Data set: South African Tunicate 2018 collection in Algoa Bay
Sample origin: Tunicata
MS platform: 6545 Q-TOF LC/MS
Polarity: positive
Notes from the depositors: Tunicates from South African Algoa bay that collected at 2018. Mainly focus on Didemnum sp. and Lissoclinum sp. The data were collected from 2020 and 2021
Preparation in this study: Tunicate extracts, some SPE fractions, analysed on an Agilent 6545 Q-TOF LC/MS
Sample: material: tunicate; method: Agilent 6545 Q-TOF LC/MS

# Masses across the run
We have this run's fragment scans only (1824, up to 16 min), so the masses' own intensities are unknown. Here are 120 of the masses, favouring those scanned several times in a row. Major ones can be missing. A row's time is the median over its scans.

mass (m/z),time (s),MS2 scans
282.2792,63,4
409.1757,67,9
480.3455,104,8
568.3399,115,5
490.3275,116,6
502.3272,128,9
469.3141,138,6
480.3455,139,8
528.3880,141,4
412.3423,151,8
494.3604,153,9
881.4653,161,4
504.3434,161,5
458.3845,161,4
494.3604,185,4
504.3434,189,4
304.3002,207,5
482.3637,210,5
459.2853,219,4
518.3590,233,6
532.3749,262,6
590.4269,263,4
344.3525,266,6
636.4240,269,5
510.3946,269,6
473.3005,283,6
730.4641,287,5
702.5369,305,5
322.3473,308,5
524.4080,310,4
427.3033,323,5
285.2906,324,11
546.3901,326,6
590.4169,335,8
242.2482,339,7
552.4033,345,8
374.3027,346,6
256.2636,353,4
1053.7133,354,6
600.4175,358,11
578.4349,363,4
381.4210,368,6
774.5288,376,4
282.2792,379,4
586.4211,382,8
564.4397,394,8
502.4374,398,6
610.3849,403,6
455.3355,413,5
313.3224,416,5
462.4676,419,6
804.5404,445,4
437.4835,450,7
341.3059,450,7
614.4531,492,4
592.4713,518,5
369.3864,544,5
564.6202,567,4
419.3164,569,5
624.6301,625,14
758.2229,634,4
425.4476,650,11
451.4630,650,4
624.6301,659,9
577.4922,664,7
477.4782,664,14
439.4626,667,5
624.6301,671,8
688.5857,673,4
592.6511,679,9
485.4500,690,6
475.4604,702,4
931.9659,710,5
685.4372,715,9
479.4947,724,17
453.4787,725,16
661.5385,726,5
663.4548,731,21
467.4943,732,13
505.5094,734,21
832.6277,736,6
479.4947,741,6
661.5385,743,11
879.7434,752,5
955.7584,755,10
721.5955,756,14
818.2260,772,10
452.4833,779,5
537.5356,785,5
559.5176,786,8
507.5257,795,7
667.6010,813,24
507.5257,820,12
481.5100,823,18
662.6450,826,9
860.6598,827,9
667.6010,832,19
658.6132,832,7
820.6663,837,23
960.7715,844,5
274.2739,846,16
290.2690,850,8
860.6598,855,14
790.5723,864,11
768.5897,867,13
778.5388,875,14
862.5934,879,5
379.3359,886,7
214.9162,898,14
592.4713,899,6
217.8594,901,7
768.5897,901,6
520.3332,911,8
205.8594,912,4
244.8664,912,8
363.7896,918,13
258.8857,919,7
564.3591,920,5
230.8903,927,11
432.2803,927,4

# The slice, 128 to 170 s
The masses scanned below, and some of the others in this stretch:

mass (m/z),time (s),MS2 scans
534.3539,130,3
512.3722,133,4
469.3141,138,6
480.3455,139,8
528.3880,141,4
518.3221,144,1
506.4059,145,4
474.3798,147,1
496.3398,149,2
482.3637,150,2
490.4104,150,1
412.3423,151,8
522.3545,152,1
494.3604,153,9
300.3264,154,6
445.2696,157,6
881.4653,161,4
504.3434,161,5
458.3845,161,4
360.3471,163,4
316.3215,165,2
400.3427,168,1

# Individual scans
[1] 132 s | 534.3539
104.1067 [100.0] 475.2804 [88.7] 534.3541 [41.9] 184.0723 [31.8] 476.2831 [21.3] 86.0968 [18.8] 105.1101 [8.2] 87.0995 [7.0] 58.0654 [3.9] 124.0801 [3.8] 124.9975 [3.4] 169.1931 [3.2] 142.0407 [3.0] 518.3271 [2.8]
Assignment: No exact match. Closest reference: LPC O-18:0 ([M+Na]+ 532.3737), shifted by +1.9793 (+O -CH2). That gives C25H54NO7P ([M+Na]+). The formula is firmer than the structure.
Peak formulas, by exact mass:
86.0968: C5H12N+
104.1067: C5H14NO+
475.2804: C22H45NaO7P+ loss of C3H9N
534.3541: precursor

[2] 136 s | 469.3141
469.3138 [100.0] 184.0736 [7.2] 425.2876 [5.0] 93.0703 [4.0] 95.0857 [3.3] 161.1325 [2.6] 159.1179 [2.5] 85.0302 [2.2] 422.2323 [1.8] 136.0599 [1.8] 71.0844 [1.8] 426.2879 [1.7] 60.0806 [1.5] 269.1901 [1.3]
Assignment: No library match. No formula scored well. Fragments with one fitting formula: 161.1325 C12H17+, 95.0857 C7H11+, 93.0703 C7H9+, 60.0806 C3H10N+.

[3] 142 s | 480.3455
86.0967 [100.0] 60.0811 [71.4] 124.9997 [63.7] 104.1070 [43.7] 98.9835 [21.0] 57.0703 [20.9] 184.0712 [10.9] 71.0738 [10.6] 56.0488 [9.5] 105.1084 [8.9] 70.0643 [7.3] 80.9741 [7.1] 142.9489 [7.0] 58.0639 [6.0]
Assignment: Composition C24H51NO6P+; not identified further. Confidence 1.00.
Peak formulas, by exact mass:
56.0488: C3H6N+
57.0703: C4H9+
60.0811: C3H10N+
70.0643: C4H8N+
80.9741: H2O3P+
86.0967: C5H12N+
98.9835: H4O4P+
104.1070: C5H14NO+
124.9997: C2H6O4P+

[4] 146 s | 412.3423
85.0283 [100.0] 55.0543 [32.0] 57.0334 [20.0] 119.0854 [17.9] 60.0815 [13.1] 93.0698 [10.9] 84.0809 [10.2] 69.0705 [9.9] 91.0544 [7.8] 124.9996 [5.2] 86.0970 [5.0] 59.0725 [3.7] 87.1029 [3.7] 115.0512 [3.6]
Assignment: Composition C24H46NO4+; not identified further. Confidence 1.00.
Peak formulas, by exact mass:
55.0543: C4H7+
57.0334: C3H5O+
60.0815: C3H10N+
69.0705: C5H9+
84.0809: C5H10N+
85.0283: C4H5O2+
86.0970: C5H12N+
91.0544: C7H7+
93.0698: C7H9+
119.0854: C9H11+

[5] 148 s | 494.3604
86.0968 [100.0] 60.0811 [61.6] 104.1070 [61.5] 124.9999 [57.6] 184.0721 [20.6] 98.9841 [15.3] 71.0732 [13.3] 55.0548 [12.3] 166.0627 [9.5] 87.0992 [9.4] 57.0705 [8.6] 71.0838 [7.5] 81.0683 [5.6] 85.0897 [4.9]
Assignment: [M+H]+ of LPC O-17:1, C25H52NO6P. Confidence 0.93.
Peak formulas, by exact mass:
55.0548: C4H7+
57.0705: C4H9+
60.0811: C3H10N+
86.0968: C5H12N+
98.9841: H4O4P+
104.1070: C5H14NO+
124.9999: C2H6O4P+
166.0627: C5H13NO3P+

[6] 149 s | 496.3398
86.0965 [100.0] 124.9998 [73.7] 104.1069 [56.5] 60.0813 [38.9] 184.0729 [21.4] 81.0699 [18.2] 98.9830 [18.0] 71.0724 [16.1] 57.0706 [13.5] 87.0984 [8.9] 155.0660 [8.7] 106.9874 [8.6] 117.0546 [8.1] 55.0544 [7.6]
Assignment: C24H50NO7P, [M+H]+: LPC 16:0 or an isomer (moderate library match).
Peak formulas, by exact mass:
60.0813: C3H10N+
86.0965: C5H12N+
104.1069: C5H14NO+
124.9998: C2H6O4P+

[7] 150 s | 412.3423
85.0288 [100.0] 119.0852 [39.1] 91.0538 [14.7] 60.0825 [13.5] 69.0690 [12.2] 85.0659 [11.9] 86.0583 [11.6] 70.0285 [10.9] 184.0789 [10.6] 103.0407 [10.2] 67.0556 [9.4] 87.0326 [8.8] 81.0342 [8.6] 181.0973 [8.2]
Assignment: Composition C24H46NO4+; not identified further. Confidence 0.97.
Peak formulas, by exact mass:
69.0690: C5H9+
70.0285: C3H4NO+
81.0342: C5H5O+
85.0288: C4H5O2+
91.0538: C7H7+
103.0407: C7H5N+•
119.0852: C9H11+

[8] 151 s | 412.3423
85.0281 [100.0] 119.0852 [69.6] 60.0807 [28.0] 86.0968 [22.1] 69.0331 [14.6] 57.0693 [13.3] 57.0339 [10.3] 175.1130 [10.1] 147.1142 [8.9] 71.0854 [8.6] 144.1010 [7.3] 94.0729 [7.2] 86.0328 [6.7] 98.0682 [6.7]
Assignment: Composition C24H46NO4+; not identified further. Confidence 0.96. Class: Fatty Acyls.
Peak formulas, by exact mass:
57.0339: C3H5O+
57.0693: C4H9+
60.0807: C3H10N+
69.0331: C4H5O+
71.0854: C5H11+
85.0281: C4H5O2+
86.0968: C5H12N+
119.0852: C9H11+
144.1010: C7H14NO2+

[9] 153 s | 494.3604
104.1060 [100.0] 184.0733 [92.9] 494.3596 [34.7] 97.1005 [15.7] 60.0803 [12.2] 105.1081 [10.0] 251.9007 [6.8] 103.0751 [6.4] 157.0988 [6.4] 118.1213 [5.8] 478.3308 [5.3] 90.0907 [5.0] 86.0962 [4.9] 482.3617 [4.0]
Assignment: Probably LPC O-17:1, C25H52NO6P, as [M+H]+. Confidence 0.86.
Peak formulas, by exact mass:
60.0803: C3H10N+
86.0962: C5H12N+
90.0907: C4H12NO+
97.1005: C7H13+
103.0751: C5H11O2+
104.1060: C5H14NO+
478.3308: C24H49NO6P+ loss of CH4
494.3596: precursor

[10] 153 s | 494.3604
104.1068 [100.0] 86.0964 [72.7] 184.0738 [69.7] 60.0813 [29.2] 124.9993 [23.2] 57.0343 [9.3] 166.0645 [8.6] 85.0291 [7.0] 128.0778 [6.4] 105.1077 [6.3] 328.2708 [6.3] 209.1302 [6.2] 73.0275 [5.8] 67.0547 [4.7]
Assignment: Probably LPC O-17:1, C25H52NO6P, as [M+H]+. Confidence 0.88.
Peak formulas, by exact mass:
57.0343: C3H5O+
60.0813: C3H10N+
67.0547: C5H7+
73.0275: C3H5O2+
85.0291: C4H5O2+
86.0964: C5H12N+
104.1068: C5H14NO+
124.9993: C2H6O4P+
209.1302: C9H22O3P+

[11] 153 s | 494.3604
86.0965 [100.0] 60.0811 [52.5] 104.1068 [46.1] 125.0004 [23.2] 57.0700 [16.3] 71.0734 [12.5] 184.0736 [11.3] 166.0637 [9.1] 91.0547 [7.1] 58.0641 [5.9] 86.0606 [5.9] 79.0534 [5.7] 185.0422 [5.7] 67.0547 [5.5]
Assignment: [M+H]+ of LPC O-17:1, C25H52NO6P. Confidence 0.91.
Peak formulas, by exact mass:
57.0700: C4H9+
60.0811: C3H10N+
67.0547: C5H7+
79.0534: C6H7+
86.0606: C4H8NO+
86.0965: C5H12N+
91.0547: C7H7+
104.1068: C5H14NO+
125.0004: C2H6O4P+
166.0637: C5H13NO3P+

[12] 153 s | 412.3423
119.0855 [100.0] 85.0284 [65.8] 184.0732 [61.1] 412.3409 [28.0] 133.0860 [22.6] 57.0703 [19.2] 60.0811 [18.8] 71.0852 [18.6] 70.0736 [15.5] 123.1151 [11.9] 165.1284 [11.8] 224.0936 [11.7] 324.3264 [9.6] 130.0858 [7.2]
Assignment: [M+H]+ of CAR 17:1, C24H45NO4 (rule-based lipid annotation).
Peak formulas, by exact mass:
57.0703: C4H9+
60.0811: C3H10N+
71.0852: C5H11+
85.0284: C4H5O2+
119.0855: C9H11+
130.0858: C6H12NO2+
324.3264: C21H42NO+ loss of C3H4O3
412.3409: precursor

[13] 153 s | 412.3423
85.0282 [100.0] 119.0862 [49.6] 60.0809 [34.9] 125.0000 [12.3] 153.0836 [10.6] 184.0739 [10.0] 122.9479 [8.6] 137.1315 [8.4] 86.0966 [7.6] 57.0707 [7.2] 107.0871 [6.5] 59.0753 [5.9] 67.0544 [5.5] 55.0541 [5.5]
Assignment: Composition C24H46NO4+; not identified further. Confidence 0.97. Class: Fatty Acyls.
Peak formulas, by exact mass:
55.0541: C4H7+
57.0707: C4H9+
60.0809: C3H10N+
67.0544: C5H7+
85.0282: C4H5O2+
86.0966: C5H12N+
119.0862: C9H11+
137.1315: C10H17+

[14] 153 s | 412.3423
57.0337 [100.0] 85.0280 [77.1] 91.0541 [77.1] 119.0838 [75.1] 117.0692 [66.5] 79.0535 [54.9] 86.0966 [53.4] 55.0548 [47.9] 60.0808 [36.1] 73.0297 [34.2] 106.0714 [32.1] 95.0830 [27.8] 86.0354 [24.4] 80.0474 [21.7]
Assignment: Tentative composition C24H46NO4+. Confidence 0.75.
Peak formulas, by exact mass:
55.0548: C4H7+
57.0337: C3H5O+
60.0808: C3H10N+
79.0535: C6H7+
85.0280: C4H5O2+
86.0966: C5H12N+
91.0541: C7H7+
117.0692: C9H9+

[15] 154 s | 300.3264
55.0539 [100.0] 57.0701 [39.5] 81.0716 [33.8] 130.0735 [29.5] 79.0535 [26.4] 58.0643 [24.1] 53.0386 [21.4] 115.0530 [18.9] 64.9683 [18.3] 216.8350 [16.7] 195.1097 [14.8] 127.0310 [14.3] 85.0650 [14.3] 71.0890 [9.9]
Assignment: Tentative composition C19H42NO+. Confidence 0.81.
Peak formulas, by exact mass:
53.0386: C4H5+
55.0539: C4H7+
57.0701: C4H9+
58.0643: C3H8N+
85.0650: C5H9O+

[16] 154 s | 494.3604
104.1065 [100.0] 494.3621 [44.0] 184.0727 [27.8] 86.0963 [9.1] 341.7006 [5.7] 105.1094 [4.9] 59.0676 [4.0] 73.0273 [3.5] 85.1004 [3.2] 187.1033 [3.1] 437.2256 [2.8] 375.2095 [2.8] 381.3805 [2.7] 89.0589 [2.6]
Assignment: C25H53NO6P+; most likely C25H52NO6P as [M+H]+. No structure assigned. A better scan would help confirm this. Confidence 0.74.
Peak formulas, by exact mass:
86.0963: C5H12N+
104.1065: C5H14NO+
494.3621: precursor

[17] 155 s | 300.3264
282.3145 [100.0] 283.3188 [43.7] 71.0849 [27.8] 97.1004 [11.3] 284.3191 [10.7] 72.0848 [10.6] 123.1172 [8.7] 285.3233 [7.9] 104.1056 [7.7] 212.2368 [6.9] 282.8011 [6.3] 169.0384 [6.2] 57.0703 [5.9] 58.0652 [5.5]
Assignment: C19H42NO+; most likely C19H41NO as [M+H]+. No structure assigned. Confidence 0.93.
Peak formulas, by exact mass:
57.0703: C4H9+
58.0652: C3H8N+
71.0849: C5H11+
97.1004: C7H13+
123.1172: C9H15+
212.2368: C14H30N+ loss of C5H12O
282.3145: C19H40N+ loss of H2O

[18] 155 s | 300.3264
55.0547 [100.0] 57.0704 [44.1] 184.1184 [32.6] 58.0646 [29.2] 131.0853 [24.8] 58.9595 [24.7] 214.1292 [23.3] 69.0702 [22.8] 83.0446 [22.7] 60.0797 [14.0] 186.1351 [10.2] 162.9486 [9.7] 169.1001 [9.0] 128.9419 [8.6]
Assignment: C19H42NO+; most likely C19H41NO as [M+H]+. No structure assigned. Confidence 0.75.
Ranked candidates for C19H41NO [M+H]+:
2-aminononadecan-1-ol, CCCCCCCCCCCCCCCCCC(N)CO 0.07
1-amino-2-methyloctadecan-1-ol, CCCCCCCCCCCCCCCCC(C)C(N)O 0.05
not listed 0.88
Peak formulas, by exact mass:
55.0547: C4H7+
57.0704: C4H9+
58.0646: C3H8N+
69.0702: C5H9+

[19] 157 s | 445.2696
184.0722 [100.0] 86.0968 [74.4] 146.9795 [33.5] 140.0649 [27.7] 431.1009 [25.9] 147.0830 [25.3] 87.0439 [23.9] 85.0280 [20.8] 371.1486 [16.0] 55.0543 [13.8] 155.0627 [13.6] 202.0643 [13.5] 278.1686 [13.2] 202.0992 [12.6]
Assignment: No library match. No formula scored well. Fragments with one fitting formula: 87.0439 C4H7O2+, 86.0968 C5H12N+, 85.0280 C4H5O2+, 55.0543 C4H7+.

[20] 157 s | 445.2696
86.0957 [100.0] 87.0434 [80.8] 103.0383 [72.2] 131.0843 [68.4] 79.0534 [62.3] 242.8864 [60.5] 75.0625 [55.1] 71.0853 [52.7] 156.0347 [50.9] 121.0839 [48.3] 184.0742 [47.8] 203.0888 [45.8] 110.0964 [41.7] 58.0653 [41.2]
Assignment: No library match. No formula scored well. Fragments with one fitting formula: 110.0964 C7H12N+, 103.0383 C4H7O3+, 87.0434 C4H7O2+, 71.0853 C5H11+, 58.0653 C3H8N+.

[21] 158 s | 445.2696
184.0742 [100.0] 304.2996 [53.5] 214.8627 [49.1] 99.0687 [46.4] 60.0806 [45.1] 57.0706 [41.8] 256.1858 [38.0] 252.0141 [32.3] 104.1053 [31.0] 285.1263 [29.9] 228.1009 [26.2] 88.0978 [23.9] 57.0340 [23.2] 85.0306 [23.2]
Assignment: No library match. No formula scored well. Fragments with one fitting formula: 60.0806 C3H10N+, 57.0340 C3H5O+.

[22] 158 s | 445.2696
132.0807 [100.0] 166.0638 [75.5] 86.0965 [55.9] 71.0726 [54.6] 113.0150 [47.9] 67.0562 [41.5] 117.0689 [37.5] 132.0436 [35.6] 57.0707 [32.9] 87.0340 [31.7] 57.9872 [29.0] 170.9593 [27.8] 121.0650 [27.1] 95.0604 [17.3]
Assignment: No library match. No formula scored well. Fragments with one fitting formula: 132.0807 C9H10N+, 121.0650 C8H9O+, 95.0604 C5H7N2+, 86.0965 C5H12N+. Often a marker: 86.0965 (leucine or isoleucine immonium); isomers are possible.

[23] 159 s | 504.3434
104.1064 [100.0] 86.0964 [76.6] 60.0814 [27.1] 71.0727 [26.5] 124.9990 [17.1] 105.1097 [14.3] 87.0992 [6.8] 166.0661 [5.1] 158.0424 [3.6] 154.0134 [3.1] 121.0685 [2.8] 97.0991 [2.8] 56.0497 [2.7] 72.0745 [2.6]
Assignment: Composition C24H52NNaO6P+; not identified further. Confidence 0.92.
Peak formulas, by exact mass:
60.0814: C3H10N+
86.0964: C5H12N+
104.1064: C5H14NO+

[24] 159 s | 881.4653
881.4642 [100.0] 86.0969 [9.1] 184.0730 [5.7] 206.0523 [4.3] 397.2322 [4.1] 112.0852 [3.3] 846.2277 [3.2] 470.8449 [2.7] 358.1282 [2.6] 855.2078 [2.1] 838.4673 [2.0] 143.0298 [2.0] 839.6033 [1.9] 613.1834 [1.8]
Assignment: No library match. No formula scored well. Fragments with one fitting formula: 86.0969 C5H12N+.

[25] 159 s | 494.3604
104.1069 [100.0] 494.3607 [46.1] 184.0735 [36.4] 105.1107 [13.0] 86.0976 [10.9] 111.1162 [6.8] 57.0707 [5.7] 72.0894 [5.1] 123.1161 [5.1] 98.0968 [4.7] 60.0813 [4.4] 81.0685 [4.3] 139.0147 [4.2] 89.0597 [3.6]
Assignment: Probably LPC O-17:1, C25H52NO6P, as [M+H]+. Confidence 0.87.
Peak formulas, by exact mass:
57.0707: C4H9+
60.0813: C3H10N+
98.0968: C6H12N+
104.1069: C5H14NO+
111.1162: C8H15+
123.1161: C9H15+
139.0147: C3H8O4P+
494.3607: precursor

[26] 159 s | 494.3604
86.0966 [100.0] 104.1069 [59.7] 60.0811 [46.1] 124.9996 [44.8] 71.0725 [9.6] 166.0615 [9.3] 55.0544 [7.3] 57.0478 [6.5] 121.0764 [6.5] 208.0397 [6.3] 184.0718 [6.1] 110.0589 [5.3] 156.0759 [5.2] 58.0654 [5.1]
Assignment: [M+H]+ of LPC O-17:1, C25H52NO6P. Confidence 0.92.
Peak formulas, by exact mass:
55.0544: C4H7+
58.0654: C3H8N+
60.0811: C3H10N+
86.0966: C5H12N+
104.1069: C5H14NO+
124.9996: C2H6O4P+

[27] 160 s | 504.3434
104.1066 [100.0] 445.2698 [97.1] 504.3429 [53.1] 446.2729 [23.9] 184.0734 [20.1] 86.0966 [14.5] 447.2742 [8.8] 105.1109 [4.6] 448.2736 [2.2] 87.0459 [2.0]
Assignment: A weak lead: LPC O-16:0, C24H52NO6P, [M+Na]+. Confidence 0.62.
Peak formulas, by exact mass:
86.0966: C5H12N+
104.1066: C5H14NO+
445.2698: C21H43NaO6P+ loss of C3H9N
504.3429: precursor

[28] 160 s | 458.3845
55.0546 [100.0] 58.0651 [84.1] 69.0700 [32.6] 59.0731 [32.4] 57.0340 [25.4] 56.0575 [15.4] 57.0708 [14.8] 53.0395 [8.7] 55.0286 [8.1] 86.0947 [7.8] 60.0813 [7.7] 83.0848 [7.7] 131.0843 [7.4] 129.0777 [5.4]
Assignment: A weak lead: CAR 19:0;O, C26H51NO5, [M+H]+. Confidence 0.57.
Peak formulas, by exact mass:
53.0395: C4H5+
55.0546: C4H7+
57.0340: C3H5O+
57.0708: C4H9+
58.0651: C3H8N+
60.0813: C3H10N+
69.0700: C5H9+
83.0848: C6H11+

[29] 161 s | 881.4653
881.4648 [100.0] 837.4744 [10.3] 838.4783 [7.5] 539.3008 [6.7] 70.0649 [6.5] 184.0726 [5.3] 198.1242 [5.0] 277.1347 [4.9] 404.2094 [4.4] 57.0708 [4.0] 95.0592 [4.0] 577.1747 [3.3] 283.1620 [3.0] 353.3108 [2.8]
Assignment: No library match. No formula scored well. Mass differences fit CO2 to 837.4744. Fragments with one fitting formula: 70.0649 C4H8N+. Often a marker: 70.0649 (proline immonium); isomers are possible.

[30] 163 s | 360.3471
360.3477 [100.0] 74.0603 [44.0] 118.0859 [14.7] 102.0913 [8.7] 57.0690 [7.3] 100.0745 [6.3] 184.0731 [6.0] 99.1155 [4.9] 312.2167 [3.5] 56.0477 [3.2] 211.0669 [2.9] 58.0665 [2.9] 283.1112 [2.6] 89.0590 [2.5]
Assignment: Tentative composition C21H46NO3+. A better scan would help confirm this. Confidence 0.85.
Peak formulas, by exact mass:
57.0690: C4H9+
74.0603: C3H8NO+
102.0913: C5H12NO+
118.0859: C5H12NO2+
360.3477: precursor

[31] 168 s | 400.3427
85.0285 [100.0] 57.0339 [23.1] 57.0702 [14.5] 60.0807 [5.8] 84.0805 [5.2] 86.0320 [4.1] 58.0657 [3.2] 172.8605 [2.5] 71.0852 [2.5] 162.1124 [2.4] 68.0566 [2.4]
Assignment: Composition C23H46NO4+; not identified further. Confidence 1.00.
Peak formulas, by exact mass:
57.0339: C3H5O+
57.0702: C4H9+
60.0807: C3H10N+
84.0805: C5H10N+
85.0285: C4H5O2+

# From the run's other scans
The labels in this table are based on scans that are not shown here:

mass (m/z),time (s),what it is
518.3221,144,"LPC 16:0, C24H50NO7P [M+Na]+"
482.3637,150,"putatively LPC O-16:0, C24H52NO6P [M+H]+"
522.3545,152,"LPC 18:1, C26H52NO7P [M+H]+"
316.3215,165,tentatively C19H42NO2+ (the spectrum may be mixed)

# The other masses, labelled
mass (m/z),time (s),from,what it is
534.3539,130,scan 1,probably C25H54NO7P [M+Na]+
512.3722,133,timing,probably [M+H]+ of the molecule that gives 534.3539 (C25H54NO7P)
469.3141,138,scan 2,unlabelled
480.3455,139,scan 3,C24H51NO6P+
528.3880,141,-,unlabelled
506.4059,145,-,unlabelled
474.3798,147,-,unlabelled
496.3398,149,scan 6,"tentatively LPC 16:0 or an isomer, C24H50NO7P [M+H]+"
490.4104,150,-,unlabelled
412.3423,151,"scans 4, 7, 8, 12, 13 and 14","CAR 17:1, C24H45NO4 [M+H]+"
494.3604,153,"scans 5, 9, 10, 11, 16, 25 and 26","LPC O-17:1, C25H52NO6P [M+H]+"
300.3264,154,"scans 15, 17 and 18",probably C19H41NO [M+H]+
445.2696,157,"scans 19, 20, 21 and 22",unlabelled
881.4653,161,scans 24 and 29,unlabelled
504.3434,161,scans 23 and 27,"tentatively LPC O-16:0, C24H52NO6P [M+Na]+"
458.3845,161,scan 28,"tentatively CAR 19:0;O, C26H51NO5 [M+H]+"
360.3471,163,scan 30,tentatively C21H46NO3+
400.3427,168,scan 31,C23H46NO4+

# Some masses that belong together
- At 130 s, 2 masses probably come from one molecule, C25H54NO7P: 534.3539 [M+Na]+ and 512.3722 [M+H]+.